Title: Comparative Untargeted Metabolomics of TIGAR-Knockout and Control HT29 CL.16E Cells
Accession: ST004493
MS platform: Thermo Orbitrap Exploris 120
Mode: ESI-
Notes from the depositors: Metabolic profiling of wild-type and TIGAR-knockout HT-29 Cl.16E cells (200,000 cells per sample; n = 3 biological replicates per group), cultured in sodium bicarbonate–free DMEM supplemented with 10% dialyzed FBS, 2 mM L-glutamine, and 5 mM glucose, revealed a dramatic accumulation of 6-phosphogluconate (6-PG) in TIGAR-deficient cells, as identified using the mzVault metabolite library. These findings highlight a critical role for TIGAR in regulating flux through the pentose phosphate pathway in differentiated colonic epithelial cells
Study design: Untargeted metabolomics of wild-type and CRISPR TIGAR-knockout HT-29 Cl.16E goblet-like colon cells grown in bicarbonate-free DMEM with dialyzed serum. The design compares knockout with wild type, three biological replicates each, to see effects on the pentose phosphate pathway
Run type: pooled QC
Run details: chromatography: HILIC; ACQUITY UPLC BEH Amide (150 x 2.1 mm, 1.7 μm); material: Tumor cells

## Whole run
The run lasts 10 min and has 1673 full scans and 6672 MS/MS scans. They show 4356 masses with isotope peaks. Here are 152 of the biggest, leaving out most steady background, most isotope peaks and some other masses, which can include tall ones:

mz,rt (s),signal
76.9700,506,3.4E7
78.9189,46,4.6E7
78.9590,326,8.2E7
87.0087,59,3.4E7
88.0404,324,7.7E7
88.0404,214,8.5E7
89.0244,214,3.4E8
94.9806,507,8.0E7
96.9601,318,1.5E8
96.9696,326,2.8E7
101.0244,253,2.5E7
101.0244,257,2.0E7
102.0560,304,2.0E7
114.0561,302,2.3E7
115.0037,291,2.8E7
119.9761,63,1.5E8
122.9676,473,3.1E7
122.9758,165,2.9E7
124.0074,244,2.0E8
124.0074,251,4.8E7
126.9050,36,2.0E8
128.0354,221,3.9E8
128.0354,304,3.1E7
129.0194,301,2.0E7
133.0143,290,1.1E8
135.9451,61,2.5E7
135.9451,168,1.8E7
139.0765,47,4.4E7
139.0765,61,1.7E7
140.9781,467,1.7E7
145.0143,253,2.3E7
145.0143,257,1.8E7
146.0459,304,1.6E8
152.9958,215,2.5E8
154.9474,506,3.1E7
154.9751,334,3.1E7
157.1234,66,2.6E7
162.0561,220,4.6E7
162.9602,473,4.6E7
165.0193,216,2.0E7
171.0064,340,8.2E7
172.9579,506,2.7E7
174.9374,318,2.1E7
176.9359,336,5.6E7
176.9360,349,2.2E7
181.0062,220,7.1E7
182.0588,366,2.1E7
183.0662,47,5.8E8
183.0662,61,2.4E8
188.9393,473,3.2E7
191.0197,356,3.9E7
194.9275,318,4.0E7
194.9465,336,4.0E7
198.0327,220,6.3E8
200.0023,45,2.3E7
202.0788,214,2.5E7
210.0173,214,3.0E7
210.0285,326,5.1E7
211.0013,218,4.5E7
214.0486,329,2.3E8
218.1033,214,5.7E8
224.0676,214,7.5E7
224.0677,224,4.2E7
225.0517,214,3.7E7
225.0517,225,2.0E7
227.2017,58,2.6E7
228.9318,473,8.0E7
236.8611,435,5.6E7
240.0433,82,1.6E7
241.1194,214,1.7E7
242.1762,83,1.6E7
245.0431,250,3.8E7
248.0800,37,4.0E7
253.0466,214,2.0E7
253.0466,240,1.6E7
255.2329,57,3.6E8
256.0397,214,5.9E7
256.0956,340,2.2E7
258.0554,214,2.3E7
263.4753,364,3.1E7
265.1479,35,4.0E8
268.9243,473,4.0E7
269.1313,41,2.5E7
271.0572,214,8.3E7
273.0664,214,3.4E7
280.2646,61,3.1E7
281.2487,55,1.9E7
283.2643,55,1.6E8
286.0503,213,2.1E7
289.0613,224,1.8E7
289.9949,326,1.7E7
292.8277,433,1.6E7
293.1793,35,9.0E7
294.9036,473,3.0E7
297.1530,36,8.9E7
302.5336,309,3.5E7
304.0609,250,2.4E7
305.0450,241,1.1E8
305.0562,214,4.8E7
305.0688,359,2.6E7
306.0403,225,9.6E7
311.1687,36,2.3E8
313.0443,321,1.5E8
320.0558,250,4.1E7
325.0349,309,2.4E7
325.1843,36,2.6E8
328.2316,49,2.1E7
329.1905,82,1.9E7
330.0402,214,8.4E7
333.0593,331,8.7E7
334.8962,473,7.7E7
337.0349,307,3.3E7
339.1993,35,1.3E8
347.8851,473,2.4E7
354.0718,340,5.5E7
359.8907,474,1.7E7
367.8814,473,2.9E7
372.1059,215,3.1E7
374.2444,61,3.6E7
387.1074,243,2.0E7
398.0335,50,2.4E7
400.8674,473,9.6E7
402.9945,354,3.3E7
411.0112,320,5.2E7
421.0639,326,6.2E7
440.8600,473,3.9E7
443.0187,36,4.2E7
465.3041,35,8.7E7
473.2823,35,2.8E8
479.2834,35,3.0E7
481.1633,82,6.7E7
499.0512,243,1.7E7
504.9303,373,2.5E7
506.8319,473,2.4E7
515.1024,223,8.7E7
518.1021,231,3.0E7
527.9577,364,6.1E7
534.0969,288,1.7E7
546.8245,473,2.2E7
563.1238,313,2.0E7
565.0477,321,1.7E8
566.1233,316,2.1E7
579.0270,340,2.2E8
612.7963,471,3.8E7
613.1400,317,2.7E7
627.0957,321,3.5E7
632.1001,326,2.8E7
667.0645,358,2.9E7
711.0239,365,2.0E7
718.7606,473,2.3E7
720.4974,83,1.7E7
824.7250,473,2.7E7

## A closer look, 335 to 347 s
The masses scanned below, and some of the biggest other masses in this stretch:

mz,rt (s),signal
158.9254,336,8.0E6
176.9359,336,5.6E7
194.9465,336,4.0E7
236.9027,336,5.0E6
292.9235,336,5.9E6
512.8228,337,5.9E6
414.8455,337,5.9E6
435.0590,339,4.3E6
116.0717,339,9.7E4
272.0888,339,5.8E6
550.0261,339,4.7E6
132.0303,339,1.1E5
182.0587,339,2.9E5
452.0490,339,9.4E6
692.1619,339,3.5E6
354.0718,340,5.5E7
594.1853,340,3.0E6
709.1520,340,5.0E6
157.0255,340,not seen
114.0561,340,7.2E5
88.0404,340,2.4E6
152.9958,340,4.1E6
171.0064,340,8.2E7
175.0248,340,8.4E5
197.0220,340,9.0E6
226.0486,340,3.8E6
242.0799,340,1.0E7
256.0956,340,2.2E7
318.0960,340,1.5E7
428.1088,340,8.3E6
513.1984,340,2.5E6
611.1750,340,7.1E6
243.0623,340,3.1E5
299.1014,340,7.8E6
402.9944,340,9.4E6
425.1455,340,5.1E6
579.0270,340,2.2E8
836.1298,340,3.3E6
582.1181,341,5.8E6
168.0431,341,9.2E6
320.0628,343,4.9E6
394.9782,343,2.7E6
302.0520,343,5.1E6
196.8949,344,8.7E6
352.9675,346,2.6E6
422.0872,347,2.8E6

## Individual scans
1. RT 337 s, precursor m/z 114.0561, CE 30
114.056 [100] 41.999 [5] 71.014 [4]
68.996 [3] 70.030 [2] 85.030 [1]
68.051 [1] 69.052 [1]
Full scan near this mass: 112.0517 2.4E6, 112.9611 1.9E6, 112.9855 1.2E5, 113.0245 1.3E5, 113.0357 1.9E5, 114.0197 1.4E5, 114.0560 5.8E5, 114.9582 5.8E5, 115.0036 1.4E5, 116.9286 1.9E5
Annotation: Ion formula C5H8NO2-; adduct and structure open. Likely class: Carboxylic acids and derivatives.
Assigned peaks: 114.056 = precursor | 85.030 = C4H5O2- | 71.014 = C3H3O2- | 70.030 = C3H4NO- | 68.051 = C4H6N- | 41.999 = CNO-

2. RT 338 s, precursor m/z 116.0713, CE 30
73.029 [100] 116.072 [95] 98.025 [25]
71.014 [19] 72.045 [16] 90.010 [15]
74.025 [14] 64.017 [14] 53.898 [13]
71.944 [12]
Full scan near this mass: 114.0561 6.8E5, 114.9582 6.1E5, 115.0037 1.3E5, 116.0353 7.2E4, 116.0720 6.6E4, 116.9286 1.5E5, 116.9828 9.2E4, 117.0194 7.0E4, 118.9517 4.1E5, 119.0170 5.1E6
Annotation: C5H10NO2-; most likely C5H11NO2 as [M-H]-. No structure assigned. The spectrum may be mixed.
Assigned peaks: 116.072 = precursor | 74.025 = C2H4NO2- | 73.029 = C3H5O2- | 72.045 = C3H6NO- | 71.014 = C3H3O2-

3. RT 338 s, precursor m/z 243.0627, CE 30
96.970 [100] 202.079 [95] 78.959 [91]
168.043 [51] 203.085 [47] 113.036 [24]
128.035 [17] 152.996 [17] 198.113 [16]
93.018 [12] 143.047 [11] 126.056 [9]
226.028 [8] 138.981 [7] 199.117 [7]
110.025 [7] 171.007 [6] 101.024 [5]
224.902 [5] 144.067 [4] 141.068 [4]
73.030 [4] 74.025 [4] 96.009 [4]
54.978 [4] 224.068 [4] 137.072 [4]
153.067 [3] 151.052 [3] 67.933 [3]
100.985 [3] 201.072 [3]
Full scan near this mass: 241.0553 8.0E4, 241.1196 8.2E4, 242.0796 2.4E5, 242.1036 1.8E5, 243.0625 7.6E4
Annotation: Low-mass fragments fit 128.035 C5H6NO3-, 126.056 C6H8NO2-, 113.036 C4H5N2O2-, 110.025 C5H4NO2-. Formula: undetermined. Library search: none.

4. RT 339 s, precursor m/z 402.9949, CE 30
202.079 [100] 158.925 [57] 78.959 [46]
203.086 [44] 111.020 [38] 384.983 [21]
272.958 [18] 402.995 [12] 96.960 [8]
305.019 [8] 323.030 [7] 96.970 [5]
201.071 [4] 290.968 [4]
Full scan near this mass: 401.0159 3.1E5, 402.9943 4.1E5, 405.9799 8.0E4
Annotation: Ion formula C9H13N2O12P2-; adduct and structure open. Much of the strong signal is not assigned to this ion.

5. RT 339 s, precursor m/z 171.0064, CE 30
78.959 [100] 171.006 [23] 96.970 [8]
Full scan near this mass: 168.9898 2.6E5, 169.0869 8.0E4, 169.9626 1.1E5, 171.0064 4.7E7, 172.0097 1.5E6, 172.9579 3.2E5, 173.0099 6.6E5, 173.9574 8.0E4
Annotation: C3H8O6P-; most likely C3H9O6P as [M-H]-. No structure assigned.
Assigned peaks: 171.006 = precursor | 96.970 = H2O4P- | 78.959 = O3P-
Structure candidates for C3H9O6P [M-H]-, most likely first: Glycerol 3-phosphate, O=P(O)(O)OCC(O)CO, p=27% | Glycerol 2-phosphate, O=P(O)(O)OC(CO)CO, p=23% | something else, p=50%

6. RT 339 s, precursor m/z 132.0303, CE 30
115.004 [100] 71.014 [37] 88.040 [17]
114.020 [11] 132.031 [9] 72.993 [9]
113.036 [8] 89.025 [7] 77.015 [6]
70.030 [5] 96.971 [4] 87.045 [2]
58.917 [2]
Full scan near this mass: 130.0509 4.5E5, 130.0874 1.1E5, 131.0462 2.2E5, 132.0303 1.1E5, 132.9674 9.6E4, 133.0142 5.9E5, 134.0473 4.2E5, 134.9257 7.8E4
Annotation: Ion formula C4H6NO4-; adduct and structure open. This scan alone may not settle the call.
Assigned peaks: 132.031 = precursor | 115.004 = C4H3O4- | 114.020 = C4H4NO3- | 89.025 = C3H5O3- | 88.040 = C3H6NO2- | 72.993 = C2HO3- | 71.014 = C3H3O2- | 70.030 = C3H4NO-

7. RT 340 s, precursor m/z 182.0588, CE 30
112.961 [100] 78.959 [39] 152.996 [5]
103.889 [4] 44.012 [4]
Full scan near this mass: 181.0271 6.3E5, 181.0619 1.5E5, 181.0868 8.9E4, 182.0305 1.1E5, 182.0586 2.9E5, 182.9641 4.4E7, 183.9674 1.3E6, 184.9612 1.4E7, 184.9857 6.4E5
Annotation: Ion formula C5H13NO4P-; adduct and structure open. Another ion of the same compound would help confirm this. Much of the strong signal is not assigned to this ion.

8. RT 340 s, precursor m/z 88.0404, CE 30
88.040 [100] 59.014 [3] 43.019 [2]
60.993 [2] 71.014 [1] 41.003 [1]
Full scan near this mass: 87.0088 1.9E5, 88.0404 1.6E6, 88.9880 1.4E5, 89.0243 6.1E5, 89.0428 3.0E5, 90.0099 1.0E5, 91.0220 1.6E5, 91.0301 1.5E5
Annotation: Neutral losses: NH3 to 71.014, CH3NO to 43.019. Low-mass fragments fit 71.014 C3H3O2-, 59.014 C2H3O2-, 43.019 C2H3O-, 41.003 C2HO-. Formula: undetermined. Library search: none.

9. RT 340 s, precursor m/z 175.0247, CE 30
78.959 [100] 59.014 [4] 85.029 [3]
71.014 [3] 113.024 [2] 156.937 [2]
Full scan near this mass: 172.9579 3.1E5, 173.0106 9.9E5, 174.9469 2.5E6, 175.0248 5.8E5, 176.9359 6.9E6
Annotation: C6H7O6-; most likely C6H8O6 as [M-H]-. No structure assigned. Much of the strong signal is not assigned to this ion. The spectrum may be mixed.

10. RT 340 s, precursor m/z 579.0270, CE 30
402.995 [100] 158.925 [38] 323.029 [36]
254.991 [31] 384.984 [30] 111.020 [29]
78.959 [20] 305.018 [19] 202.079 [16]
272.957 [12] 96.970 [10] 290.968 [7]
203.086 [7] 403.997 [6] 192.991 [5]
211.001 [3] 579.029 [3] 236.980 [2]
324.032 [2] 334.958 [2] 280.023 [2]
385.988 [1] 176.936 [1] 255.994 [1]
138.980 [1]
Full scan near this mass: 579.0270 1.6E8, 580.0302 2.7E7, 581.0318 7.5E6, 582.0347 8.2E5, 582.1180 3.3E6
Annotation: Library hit: Uridine 5'-diphosphoglucuronic acid; C15H22N2O18P2; [M-H]-; O=C(O)C1OC(OP(=O)(O)OP(=O)(O)OCC2OC(n3ccc(=O)[nH]c3=O)C(O)C2O)C(O)C(O)C1O. Regioisomers cannot be ruled out by MS2.
Assigned peaks: 579.029 = precursor | 402.995 = C9H13N2O12P2- | 384.984 = C9H11N2O11P2- | 334.958 = C6H9O12P2- | 323.029 = C9H12N2O9P- | 305.018 = C9H10N2O8P- | 290.968 = C5H9O10P2- | 280.023 = C8H11NO8P- | 272.957 = C5H7O9P2- | 254.991 = C6H8O9P- | 236.980 = C6H6O8P- | 211.001 = C5H8O7P- | 192.991 = C5H6O6P- | 138.980 = C2H4O5P- | 111.020 = C4H3N2O2- | 96.970 = H2O4P- | 78.959 = O3P-

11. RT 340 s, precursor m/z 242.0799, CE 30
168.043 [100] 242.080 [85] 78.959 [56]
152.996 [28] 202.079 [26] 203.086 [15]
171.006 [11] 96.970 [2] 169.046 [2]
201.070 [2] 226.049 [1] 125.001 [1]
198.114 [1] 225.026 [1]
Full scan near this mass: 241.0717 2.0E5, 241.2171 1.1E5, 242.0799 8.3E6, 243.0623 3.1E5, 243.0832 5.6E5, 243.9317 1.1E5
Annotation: Ion formula C7H17NO6P-; adduct and structure open.
Assigned peaks: 242.080 = precursor | 171.006 = C3H8O6P- | 168.043 = C4H11NO4P- | 152.996 = C3H6O5P- | 78.959 = O3P-

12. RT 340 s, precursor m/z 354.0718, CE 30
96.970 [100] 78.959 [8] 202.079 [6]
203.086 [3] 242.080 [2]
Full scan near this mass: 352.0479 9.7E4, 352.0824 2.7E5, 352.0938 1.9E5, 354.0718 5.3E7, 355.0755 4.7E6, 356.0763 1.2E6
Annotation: Ranked ion formulas (unconfirmed): C10H17N3O9P- 0.12. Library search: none.

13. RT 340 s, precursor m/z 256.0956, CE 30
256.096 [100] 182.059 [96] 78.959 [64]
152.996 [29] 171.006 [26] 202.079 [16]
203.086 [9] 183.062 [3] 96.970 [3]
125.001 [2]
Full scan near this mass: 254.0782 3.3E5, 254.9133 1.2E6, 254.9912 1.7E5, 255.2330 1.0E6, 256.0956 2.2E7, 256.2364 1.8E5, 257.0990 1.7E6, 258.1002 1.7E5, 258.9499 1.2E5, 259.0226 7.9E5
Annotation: Ion formula C8H19NO6P-; adduct and structure open.
Assigned peaks: 256.096 = precursor | 182.059 = C5H13NO4P- | 171.006 = C3H8O6P- | 152.996 = C3H6O5P- | 78.959 = O3P-

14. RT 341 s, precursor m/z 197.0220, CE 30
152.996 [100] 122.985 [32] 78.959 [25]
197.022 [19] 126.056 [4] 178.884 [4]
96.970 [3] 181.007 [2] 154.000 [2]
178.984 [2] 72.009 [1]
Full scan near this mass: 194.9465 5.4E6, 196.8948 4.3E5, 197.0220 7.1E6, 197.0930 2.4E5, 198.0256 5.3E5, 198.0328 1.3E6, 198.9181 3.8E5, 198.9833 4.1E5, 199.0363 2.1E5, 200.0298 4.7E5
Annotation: Ion formula C5H10O6P-; adduct and structure open. Likely class: Glycerophospholipids.
Assigned peaks: 197.022 = precursor | 152.996 = C3H6O5P- | 122.985 = C2H4O4P- | 78.959 = O3P-

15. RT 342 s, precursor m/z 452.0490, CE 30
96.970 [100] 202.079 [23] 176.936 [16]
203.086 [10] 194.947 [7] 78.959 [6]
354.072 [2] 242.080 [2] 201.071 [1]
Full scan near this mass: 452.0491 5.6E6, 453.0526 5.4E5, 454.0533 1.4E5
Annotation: Reads as inorganic or metal-containing ion.

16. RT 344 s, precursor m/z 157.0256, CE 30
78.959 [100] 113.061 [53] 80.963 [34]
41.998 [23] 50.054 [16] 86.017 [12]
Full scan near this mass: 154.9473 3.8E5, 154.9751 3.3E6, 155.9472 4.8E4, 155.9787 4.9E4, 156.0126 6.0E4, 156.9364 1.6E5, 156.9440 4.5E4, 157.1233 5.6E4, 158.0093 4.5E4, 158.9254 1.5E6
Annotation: Tentative composition C5H5N2O4-. Much of the strong signal is not assigned to this ion.

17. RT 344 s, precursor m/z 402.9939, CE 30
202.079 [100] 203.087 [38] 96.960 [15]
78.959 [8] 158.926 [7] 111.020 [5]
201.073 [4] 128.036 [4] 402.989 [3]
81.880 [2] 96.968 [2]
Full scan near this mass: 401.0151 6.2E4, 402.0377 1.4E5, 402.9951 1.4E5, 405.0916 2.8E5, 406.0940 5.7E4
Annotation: Comes out with scan 10, which has this ion among its fragments, so it may be a piece broken off in the ion source. From this scan alone: Ion formula C9H13N2O12P2-; adduct and structure open. This scan alone may not settle the call. Much of the strong signal is not assigned to this ion.

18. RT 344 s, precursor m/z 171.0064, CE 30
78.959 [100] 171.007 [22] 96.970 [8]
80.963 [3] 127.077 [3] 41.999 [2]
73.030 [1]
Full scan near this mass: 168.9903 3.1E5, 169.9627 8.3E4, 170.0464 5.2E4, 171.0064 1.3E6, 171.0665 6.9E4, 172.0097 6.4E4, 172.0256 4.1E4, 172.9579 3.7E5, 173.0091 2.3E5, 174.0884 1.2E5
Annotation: Ion formula C3H8O6P-; adduct and structure open. May be an in-source fragment.
Assigned peaks: 171.007 = precursor | 96.970 = H2O4P- | 78.959 = O3P-

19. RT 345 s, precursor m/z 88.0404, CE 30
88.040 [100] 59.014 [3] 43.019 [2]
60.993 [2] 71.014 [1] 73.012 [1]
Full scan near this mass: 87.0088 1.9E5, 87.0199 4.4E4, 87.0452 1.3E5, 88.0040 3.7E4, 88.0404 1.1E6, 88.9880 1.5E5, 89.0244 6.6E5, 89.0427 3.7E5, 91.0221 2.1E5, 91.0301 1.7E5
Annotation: Neutral losses: NH3 to 71.014, CH3NO to 43.019. Low-mass fragments fit 71.014 C3H3O2-, 59.014 C2H3O2-, 43.019 C2H3O-. Formula: undetermined. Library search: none.

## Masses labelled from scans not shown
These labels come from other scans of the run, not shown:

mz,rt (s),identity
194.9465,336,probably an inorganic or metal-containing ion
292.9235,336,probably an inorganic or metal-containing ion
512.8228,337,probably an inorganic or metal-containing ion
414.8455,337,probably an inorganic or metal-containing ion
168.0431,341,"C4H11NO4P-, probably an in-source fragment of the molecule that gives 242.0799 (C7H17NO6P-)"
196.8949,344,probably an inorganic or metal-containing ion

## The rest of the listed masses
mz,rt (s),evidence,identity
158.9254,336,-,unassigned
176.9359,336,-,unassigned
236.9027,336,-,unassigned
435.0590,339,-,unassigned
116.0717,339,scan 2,probably C5H11NO2 [M-H]- (the spectrum may be mixed)
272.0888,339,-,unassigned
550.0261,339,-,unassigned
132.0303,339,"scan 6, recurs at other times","probably C4H6NO4- (perhaps background, or a peak's tail)"
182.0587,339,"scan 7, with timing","C5H13NO4P-, probably an in-source fragment of the molecule that gives 256.0956 (C8H19NO6P-)"
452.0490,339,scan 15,probably an inorganic or metal-containing ion
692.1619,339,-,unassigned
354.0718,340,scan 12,unassigned
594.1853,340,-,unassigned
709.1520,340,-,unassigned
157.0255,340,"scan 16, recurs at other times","tentatively C5H5N2O4- (the spectrum may be mixed) (not in the survey scan, so doubtful) (perhaps background, or a peak's tail)"
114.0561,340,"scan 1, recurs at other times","C5H8NO2- (perhaps background, or a peak's tail)"
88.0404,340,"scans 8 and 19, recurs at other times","unassigned (perhaps background, or a peak's tail)"
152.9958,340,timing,probably an in-source fragment of the molecule that gives 256.0956 (C8H19NO6P-)
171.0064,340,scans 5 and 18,probably C3H9O6P [M-H]-
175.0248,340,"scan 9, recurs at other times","probably C6H8O6 [M-H]- (the spectrum may be mixed) (perhaps background, or a peak's tail)"
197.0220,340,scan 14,C5H10O6P-
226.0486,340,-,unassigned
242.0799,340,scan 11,C7H17NO6P-
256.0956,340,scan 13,C8H19NO6P-
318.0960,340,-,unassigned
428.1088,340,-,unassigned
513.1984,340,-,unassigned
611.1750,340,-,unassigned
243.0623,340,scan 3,unassigned
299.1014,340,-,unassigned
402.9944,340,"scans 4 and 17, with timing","C9H13N2O12P2-, probably an in-source fragment of the molecule that gives 579.0270 (putatively Uridine 5'-diphosphoglucuronic acid or an isomer)"
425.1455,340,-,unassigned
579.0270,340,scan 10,"putatively Uridine 5'-diphosphoglucuronic acid or an isomer, C15H22N2O18P2 [M-H]-"
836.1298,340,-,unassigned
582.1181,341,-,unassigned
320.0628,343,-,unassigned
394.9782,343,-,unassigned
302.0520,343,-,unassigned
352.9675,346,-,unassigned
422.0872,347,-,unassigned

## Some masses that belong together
- At 340 s, 2 masses probably come from one molecule, putatively Uridine 5'-diphosphoglucuronic acid or an isomer (C15H22N2O18P2): 579.0270 [M-H]- and 402.9944 fragment.